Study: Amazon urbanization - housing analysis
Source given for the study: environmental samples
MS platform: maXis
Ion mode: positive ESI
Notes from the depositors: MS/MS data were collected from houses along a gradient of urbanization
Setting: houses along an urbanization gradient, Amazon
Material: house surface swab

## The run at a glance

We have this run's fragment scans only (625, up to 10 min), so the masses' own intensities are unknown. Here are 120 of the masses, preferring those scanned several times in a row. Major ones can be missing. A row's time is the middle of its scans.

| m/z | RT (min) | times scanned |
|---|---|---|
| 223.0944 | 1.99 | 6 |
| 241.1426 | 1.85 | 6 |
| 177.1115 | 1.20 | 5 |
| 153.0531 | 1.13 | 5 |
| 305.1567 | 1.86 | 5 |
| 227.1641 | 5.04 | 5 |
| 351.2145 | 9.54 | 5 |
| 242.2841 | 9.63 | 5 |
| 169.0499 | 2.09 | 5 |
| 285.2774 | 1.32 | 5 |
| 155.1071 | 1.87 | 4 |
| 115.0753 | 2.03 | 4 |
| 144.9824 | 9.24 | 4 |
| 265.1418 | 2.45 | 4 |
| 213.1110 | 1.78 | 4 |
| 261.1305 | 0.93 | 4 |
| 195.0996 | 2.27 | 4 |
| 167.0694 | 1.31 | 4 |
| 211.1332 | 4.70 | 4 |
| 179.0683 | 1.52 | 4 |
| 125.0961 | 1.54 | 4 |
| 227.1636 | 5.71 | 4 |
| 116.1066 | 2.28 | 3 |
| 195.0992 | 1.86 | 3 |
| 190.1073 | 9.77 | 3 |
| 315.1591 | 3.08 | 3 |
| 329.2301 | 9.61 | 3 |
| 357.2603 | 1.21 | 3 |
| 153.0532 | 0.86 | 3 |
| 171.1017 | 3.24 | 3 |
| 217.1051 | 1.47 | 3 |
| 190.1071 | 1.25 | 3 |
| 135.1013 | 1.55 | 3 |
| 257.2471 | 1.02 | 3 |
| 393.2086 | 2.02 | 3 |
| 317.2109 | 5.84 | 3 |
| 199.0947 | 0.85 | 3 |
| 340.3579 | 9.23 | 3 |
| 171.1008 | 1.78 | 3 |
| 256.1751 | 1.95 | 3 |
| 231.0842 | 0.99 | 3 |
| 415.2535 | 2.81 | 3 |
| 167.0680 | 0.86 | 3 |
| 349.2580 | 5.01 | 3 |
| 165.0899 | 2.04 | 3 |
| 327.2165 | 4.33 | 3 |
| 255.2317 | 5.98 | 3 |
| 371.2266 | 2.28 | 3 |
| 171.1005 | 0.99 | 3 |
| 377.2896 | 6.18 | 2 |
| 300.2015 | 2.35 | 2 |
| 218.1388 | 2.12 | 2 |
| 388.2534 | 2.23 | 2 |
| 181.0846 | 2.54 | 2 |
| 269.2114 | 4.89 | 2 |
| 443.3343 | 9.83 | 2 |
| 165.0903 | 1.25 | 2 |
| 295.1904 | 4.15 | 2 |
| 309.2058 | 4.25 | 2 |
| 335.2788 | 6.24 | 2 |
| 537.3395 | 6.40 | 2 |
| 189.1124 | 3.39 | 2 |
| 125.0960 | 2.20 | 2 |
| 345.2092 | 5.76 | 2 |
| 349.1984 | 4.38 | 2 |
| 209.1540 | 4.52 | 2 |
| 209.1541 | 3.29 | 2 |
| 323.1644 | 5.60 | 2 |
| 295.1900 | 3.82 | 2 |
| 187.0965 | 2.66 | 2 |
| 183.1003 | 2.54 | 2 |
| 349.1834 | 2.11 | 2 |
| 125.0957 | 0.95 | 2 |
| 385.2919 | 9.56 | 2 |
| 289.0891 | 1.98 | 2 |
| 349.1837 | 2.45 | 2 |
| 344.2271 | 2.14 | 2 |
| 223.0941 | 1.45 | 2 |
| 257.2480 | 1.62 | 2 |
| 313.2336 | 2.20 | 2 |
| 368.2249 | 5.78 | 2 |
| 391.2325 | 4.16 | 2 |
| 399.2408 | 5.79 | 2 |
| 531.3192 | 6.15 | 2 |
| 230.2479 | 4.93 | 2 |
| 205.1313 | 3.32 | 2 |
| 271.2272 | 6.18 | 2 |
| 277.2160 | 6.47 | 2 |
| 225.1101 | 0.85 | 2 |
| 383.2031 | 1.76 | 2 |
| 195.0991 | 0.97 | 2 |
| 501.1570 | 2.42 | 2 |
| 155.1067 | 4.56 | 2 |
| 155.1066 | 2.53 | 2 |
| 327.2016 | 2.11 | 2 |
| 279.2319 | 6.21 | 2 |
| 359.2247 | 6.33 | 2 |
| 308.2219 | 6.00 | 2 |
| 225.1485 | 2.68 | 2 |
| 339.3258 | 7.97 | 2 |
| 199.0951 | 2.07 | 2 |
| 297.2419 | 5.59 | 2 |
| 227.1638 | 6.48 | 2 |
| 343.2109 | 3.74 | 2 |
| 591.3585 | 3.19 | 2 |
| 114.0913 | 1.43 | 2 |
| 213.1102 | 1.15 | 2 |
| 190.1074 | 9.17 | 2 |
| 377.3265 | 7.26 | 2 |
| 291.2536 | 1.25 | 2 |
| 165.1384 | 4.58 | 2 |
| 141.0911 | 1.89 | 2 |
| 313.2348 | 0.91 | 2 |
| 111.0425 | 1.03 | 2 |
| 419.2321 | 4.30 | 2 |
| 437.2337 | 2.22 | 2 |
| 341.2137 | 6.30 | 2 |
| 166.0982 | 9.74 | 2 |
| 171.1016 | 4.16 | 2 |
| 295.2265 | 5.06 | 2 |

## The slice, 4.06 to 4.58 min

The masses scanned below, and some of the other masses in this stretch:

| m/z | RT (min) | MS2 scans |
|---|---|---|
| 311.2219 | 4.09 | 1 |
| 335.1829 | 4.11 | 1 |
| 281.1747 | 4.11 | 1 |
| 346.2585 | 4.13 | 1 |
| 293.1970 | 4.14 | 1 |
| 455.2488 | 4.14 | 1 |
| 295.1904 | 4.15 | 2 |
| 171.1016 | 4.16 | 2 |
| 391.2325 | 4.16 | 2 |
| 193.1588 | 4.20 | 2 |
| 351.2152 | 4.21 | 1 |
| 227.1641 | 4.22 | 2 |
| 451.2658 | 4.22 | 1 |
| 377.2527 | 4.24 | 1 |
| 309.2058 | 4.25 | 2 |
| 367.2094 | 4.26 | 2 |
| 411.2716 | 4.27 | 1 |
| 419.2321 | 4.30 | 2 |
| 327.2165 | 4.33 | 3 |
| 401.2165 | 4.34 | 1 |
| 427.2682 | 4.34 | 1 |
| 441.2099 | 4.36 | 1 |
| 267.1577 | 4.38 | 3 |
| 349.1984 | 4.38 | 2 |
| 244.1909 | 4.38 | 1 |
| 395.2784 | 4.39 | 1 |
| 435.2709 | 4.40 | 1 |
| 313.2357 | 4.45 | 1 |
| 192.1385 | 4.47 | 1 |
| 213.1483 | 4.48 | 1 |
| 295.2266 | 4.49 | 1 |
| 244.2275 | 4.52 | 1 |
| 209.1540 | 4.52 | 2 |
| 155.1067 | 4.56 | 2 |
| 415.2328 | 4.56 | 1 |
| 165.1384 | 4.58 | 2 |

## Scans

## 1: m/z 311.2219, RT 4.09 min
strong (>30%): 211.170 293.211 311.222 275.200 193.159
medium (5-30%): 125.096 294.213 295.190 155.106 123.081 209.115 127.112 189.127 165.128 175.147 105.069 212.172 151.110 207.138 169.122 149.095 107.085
Ion formula C18H31O4+; adduct and structure open.
Peak assignments: m/z 105.069 C8H9+; m/z 107.085 C8H11+; m/z 123.081 C8H11O+ (C10H20O3 lost); m/z 125.096 C8H13O+ (C10H18O3 lost); m/z 127.112 C8H15O+ (C10H16O3 lost); m/z 149.095 C10H13O+ (C8H18O3 lost); m/z 155.106 C9H15O2+ (C9H16O2 lost); m/z 165.128 C11H17O+ (C7H14O3 lost); m/z 169.122 C10H17O2+ (C8H14O2 lost); m/z 175.147 C13H19+ (C5H12O4 lost); m/z 193.159 C13H21O+ (C5H10O3 lost); m/z 207.138 C13H19O2+ (C5H12O2 lost); m/z 211.170 C13H23O2+ (C5H8O2 lost); m/z 275.200 C18H27O2+ (2 H2O lost); m/z 293.211 C18H29O3+ (H2O lost); m/z 295.190 C17H27O4+ (CH4 lost); m/z 311.222 C18H31O4+ (precursor)

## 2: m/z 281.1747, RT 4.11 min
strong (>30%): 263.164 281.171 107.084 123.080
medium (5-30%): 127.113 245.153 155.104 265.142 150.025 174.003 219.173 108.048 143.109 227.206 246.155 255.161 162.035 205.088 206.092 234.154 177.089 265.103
Best ion formula, uncertain: C16H25O4+. Some main peaks are unassigned, so the spectrum may be mixed.

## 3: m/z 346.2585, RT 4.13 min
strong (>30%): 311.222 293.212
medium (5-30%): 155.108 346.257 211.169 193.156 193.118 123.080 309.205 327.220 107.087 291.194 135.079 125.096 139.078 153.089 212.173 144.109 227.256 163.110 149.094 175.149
Best ion formula, uncertain: C18H36NO5+.

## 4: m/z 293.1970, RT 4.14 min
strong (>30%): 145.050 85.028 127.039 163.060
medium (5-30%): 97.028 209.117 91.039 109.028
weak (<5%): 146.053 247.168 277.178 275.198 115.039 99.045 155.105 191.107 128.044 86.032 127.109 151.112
Tentatively Octyl beta-D-glucopyranoside, CCCCCCCCOC1OC(CO)C(O)C(O)C1O or a related isomer (C14H28O6, [M+H]+). Likely class: Fatty Acyls.
Peak assignments: m/z 85.028 C4H5O2+; m/z 91.039 C3H7O3+; m/z 97.028 C5H5O2+; m/z 109.028 C6H5O2+; m/z 127.039 C6H7O3+; m/z 145.050 C6H9O4+; m/z 163.060 C6H11O5+ (C8H18O lost); m/z 209.117 C12H17O3+

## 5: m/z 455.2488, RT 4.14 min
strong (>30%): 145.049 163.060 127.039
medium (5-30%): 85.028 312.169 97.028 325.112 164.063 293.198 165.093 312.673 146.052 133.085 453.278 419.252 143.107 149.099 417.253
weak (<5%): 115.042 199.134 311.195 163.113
Ion C20H39O11+, likely [M+H]+ of C20H38O11; structure open. Likely class: Fatty Acyls.
Peak assignments: m/z 85.028 C4H5O2+; m/z 97.028 C5H5O2+; m/z 127.039 C6H7O3+; m/z 133.085 C6H13O3+; m/z 143.107 C8H15O2+; m/z 145.049 C6H9O4+; m/z 163.060 C6H11O5+; m/z 199.134 C11H19O3+; m/z 293.198 C14H29O6+ (C6H10O5 lost); m/z 325.112 C12H21O10+ (C8H18O lost)

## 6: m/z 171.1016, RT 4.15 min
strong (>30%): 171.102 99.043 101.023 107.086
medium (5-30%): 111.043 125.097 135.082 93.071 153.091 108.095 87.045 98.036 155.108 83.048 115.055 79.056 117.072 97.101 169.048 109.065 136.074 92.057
Ion C9H15O3+, likely [M+H]+ of C9H14O3; structure open.
Peak assignments: m/z 83.048 C5H7O+ (C4H8O2 lost); m/z 87.045 C4H7O2+ (C5H8O lost); m/z 93.071 C7H9+ (C2H6O3 lost); m/z 97.101 C7H13+ (C2H2O3 lost); m/z 99.043 C5H7O2+ (C4H8O lost); m/z 101.023 C4H5O3+ (C5H10 lost); m/z 107.086 C8H11+ (CH2O2 + H2O lost); m/z 109.065 C7H9O+ (C2H6O2 lost); m/z 111.043 C6H7O2+ (C3H8O lost); m/z 125.097 C8H13O+ (CH2O2 lost); m/z 153.091 C9H13O2+ (H2O lost); m/z 171.102 C9H15O3+ (precursor)

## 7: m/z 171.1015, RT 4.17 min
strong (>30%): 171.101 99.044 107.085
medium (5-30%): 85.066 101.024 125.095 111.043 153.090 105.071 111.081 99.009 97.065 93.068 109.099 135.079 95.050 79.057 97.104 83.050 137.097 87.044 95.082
Ion C9H15O3+, likely [M+H]+ of C9H14O3; structure open.
Peak assignments: m/z 83.050 C5H7O+ (C4H8O2 lost); m/z 87.044 C4H7O2+ (C5H8O lost); m/z 95.050 C6H7O+ (C3H8O2 lost); m/z 97.065 C6H9O+ (C3H6O2 lost); m/z 99.009 C4H3O3+ (C5H12 lost); m/z 99.044 C5H7O2+ (C4H8O lost); m/z 101.024 C4H5O3+ (C5H10 lost); m/z 105.071 C8H9+; m/z 107.085 C8H11+ (CH2O2 + H2O lost); m/z 111.043 C6H7O2+ (C3H8O lost); m/z 111.081 C7H11O+ (C2H4O2 lost); m/z 125.095 C8H13O+ (CH2O2 lost); m/z 153.090 C9H13O2+ (H2O lost); m/z 171.101 C9H15O3+ (precursor)

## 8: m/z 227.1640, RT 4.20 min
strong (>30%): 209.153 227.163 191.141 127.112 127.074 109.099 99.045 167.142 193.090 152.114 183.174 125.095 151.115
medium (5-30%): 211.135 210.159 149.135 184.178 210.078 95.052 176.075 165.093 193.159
Ion formula C13H23O3+; adduct and structure open.

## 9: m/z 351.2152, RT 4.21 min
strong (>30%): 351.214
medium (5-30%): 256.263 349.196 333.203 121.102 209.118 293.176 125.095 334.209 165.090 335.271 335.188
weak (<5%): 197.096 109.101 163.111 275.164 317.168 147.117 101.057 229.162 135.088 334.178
Best ion formula, uncertain: C20H31O5+.

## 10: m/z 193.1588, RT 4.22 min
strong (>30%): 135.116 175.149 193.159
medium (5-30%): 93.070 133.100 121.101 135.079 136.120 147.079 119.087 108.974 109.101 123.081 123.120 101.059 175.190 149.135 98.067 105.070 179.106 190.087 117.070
Ion formula C13H21O+; adduct and structure open.
Peak assignments: m/z 93.070 C7H9+ (C6H12O lost); m/z 105.070 C8H9+ (C5H12O lost); m/z 109.101 C8H13+ (C5H8O lost); m/z 119.087 C9H11+ (C4H10O lost); m/z 121.101 C9H13+ (C4H8O lost); m/z 123.081 C8H11O+ (C5H10 lost); m/z 135.116 C10H15+ (C3H6O lost); m/z 175.149 C13H19+ (H2O lost); m/z 193.159 C13H21O+ (precursor)
Possible structures for C13H20O [M+H]+ (probability): beta-ionone, CC(=O)C=CC1=C(C)CCCC1(C)C: 0.14; Ionone, CC(=O)C=CC1C(C)=CCCC1(C)C: 0.11; Cycloionone, CC1=CC=C2C(C)(C)CCCC2(C)O1: 0.08; 4-(3,5,6-trimethylcyclohex-2-en-1-yl)but-3-en-2-one, CC(=O)C=CC1C=C(C)CC(C)C1C: 0.07; gamma-ionone, C=C1CCCC(C)(C)C1C=CC(C)=O: 0.04; other: 0.56

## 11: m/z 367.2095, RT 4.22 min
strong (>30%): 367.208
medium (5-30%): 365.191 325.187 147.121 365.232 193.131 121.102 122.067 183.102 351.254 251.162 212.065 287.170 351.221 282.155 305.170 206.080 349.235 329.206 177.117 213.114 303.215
Best ion formula, uncertain: C18H32NaO6+. The call may need more than this one scan.

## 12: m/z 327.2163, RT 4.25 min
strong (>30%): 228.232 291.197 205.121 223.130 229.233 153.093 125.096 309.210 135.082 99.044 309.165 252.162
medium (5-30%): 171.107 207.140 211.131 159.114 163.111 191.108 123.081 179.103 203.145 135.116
Best ion formula, uncertain: C18H31O5+. A better scan would help confirm this. Some main peaks are unassigned, so the spectrum may be mixed.

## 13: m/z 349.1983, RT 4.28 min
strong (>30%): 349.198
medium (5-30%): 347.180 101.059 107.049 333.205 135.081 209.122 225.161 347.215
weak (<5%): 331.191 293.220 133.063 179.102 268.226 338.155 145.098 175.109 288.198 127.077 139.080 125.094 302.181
Best ion formula, uncertain: C18H30NaO5+. Another ion of the same compound would help confirm this.

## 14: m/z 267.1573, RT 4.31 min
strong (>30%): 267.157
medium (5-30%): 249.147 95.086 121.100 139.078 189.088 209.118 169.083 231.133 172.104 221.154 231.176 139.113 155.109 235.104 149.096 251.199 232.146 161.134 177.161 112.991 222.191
Best ion formula, uncertain: C15H23O4+.

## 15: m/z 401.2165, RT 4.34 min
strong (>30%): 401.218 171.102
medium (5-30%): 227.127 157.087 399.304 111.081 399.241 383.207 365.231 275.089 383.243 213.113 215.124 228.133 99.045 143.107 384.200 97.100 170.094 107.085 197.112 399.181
Best ion formula, uncertain: C20H33O8+. Another ion of the same compound would help confirm this.

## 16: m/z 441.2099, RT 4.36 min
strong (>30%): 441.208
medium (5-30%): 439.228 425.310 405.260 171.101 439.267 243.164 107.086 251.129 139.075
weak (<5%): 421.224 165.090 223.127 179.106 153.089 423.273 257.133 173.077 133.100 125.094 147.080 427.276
Best ion formula, uncertain: C20H34NaO9+. Another ion of the same compound would help confirm this.

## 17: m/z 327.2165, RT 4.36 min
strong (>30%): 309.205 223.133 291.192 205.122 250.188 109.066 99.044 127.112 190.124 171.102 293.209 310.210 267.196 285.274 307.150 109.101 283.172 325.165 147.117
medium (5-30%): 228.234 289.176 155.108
Best ion formula, uncertain: C18H31O5+.

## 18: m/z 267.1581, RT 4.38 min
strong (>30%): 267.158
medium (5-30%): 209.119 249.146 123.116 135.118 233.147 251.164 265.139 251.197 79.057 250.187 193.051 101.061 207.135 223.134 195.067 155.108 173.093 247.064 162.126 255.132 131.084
Best ion formula, uncertain: C15H23O4+.

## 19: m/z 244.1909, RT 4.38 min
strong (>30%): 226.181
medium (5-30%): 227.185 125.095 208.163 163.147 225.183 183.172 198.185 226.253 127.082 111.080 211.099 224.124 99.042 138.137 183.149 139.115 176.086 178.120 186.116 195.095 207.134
Best ion formula, uncertain: C13H26NO3+.
Peak assignments: m/z 111.080 C7H11O+ (C6H15NO2 lost); m/z 125.095 C8H13O+ (C5H13NO2 lost); m/z 198.185 C12H24NO+ (CH2O2 lost); m/z 226.181 C13H24NO2+ (H2O lost)

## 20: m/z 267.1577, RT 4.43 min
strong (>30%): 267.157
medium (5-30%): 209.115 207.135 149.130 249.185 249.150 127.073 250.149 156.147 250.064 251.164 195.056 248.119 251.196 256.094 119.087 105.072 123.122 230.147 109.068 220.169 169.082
Tentatively Diethyl azelate, CCOC(=O)CCCCCCCC(=O)OCC or a related isomer (C13H24O4, [M+Na]+).

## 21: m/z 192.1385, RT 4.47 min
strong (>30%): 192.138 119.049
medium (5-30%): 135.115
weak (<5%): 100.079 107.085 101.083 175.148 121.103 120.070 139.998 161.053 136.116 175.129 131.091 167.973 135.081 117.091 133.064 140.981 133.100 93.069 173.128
Ion formula C12H18NO+; adduct and structure open.
Peak assignments: m/z 93.069 C7H9+ (C5H9NO lost); m/z 107.085 C8H11+ (C4H7NO lost); m/z 119.049 C8H7O+ (C4H11N lost); m/z 133.064 C9H9O+ (C3H9N lost); m/z 133.100 C10H13+ (C2H5NO lost); m/z 135.081 C9H11O+ (C3H7N lost); m/z 192.138 C12H18NO+ (precursor)

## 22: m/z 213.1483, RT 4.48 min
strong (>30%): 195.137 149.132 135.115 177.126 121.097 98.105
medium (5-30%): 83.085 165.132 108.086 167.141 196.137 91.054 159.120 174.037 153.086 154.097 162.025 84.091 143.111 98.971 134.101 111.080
Ion formula C12H21O3+; adduct and structure open. Some main peaks are unassigned, so the spectrum may be mixed.

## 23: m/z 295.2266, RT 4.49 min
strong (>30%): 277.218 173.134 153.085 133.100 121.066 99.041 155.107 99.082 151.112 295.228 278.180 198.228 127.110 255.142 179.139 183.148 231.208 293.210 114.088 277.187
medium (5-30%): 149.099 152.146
Best ion formula, uncertain: C18H31O3+. Some main peaks are unassigned, so the spectrum may be mixed.

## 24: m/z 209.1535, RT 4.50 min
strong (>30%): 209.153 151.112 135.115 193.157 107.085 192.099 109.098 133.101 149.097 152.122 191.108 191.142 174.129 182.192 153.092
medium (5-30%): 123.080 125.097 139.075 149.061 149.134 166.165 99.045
Ion formula C13H21O2+; adduct and structure open.

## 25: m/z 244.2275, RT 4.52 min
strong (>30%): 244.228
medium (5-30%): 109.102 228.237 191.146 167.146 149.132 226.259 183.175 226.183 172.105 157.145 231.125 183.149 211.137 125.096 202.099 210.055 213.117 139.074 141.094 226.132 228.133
Best ion formula, uncertain: C14H30NO2+.

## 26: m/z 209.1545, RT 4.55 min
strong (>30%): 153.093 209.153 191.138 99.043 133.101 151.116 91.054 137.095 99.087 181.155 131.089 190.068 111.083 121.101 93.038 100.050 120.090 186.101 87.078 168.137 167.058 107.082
Ion formula C13H21O2+; adduct and structure open. A better scan would help confirm this. Some main peaks are unassigned, so the spectrum may be mixed.

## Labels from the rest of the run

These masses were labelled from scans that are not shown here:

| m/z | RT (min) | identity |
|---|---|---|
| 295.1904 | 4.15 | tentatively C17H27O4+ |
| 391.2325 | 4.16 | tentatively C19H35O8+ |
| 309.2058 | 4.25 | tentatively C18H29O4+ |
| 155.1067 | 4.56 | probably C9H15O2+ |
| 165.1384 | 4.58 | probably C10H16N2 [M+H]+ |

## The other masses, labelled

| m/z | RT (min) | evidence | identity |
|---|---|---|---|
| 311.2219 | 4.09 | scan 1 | C18H31O4+ |
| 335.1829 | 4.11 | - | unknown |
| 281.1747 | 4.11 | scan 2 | tentatively C16H25O4+ (the spectrum may be mixed) |
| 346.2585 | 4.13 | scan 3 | tentatively C18H36NO5+ |
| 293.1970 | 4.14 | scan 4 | tentatively Octyl beta-D-glucopyranoside or an isomer, C14H28O6 [M+H]+, usually a lab contaminant |
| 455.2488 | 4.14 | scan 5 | probably C20H38O11 [M+H]+ |
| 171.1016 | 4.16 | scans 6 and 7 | probably C9H14O3 [M+H]+ |
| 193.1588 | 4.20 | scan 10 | C13H21O+ |
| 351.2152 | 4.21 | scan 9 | tentatively C20H31O5+ |
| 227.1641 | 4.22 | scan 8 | probably C13H23O3+ |
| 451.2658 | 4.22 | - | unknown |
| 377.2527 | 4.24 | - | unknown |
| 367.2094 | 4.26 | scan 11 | tentatively C18H32NaO6+ |
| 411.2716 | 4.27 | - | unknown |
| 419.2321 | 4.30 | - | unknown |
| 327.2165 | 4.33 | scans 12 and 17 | tentatively C18H31O5+ (the spectrum may be mixed) |
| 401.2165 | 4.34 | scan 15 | tentatively C20H33O8+ |
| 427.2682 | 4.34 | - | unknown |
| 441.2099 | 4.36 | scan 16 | tentatively C20H34NaO9+ |
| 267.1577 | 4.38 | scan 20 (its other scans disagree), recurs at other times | tentatively Diethyl azelate or an isomer, C13H24O4 [M+Na]+, usually a lab contaminant (perhaps background, or a peak's tail) |
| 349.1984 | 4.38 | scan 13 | tentatively C18H30NaO5+ |
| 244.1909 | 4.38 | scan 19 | tentatively C13H26NO3+ |
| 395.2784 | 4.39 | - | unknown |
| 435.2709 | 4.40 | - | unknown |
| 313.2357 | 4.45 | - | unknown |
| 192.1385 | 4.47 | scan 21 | C12H18NO+ |
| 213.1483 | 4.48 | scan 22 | probably C12H21O3+ (the spectrum may be mixed) |
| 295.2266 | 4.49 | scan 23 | tentatively C18H31O3+ (the spectrum may be mixed) |
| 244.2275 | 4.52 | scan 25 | tentatively C14H30NO2+ |
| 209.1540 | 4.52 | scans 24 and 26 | probably C13H21O2+ |
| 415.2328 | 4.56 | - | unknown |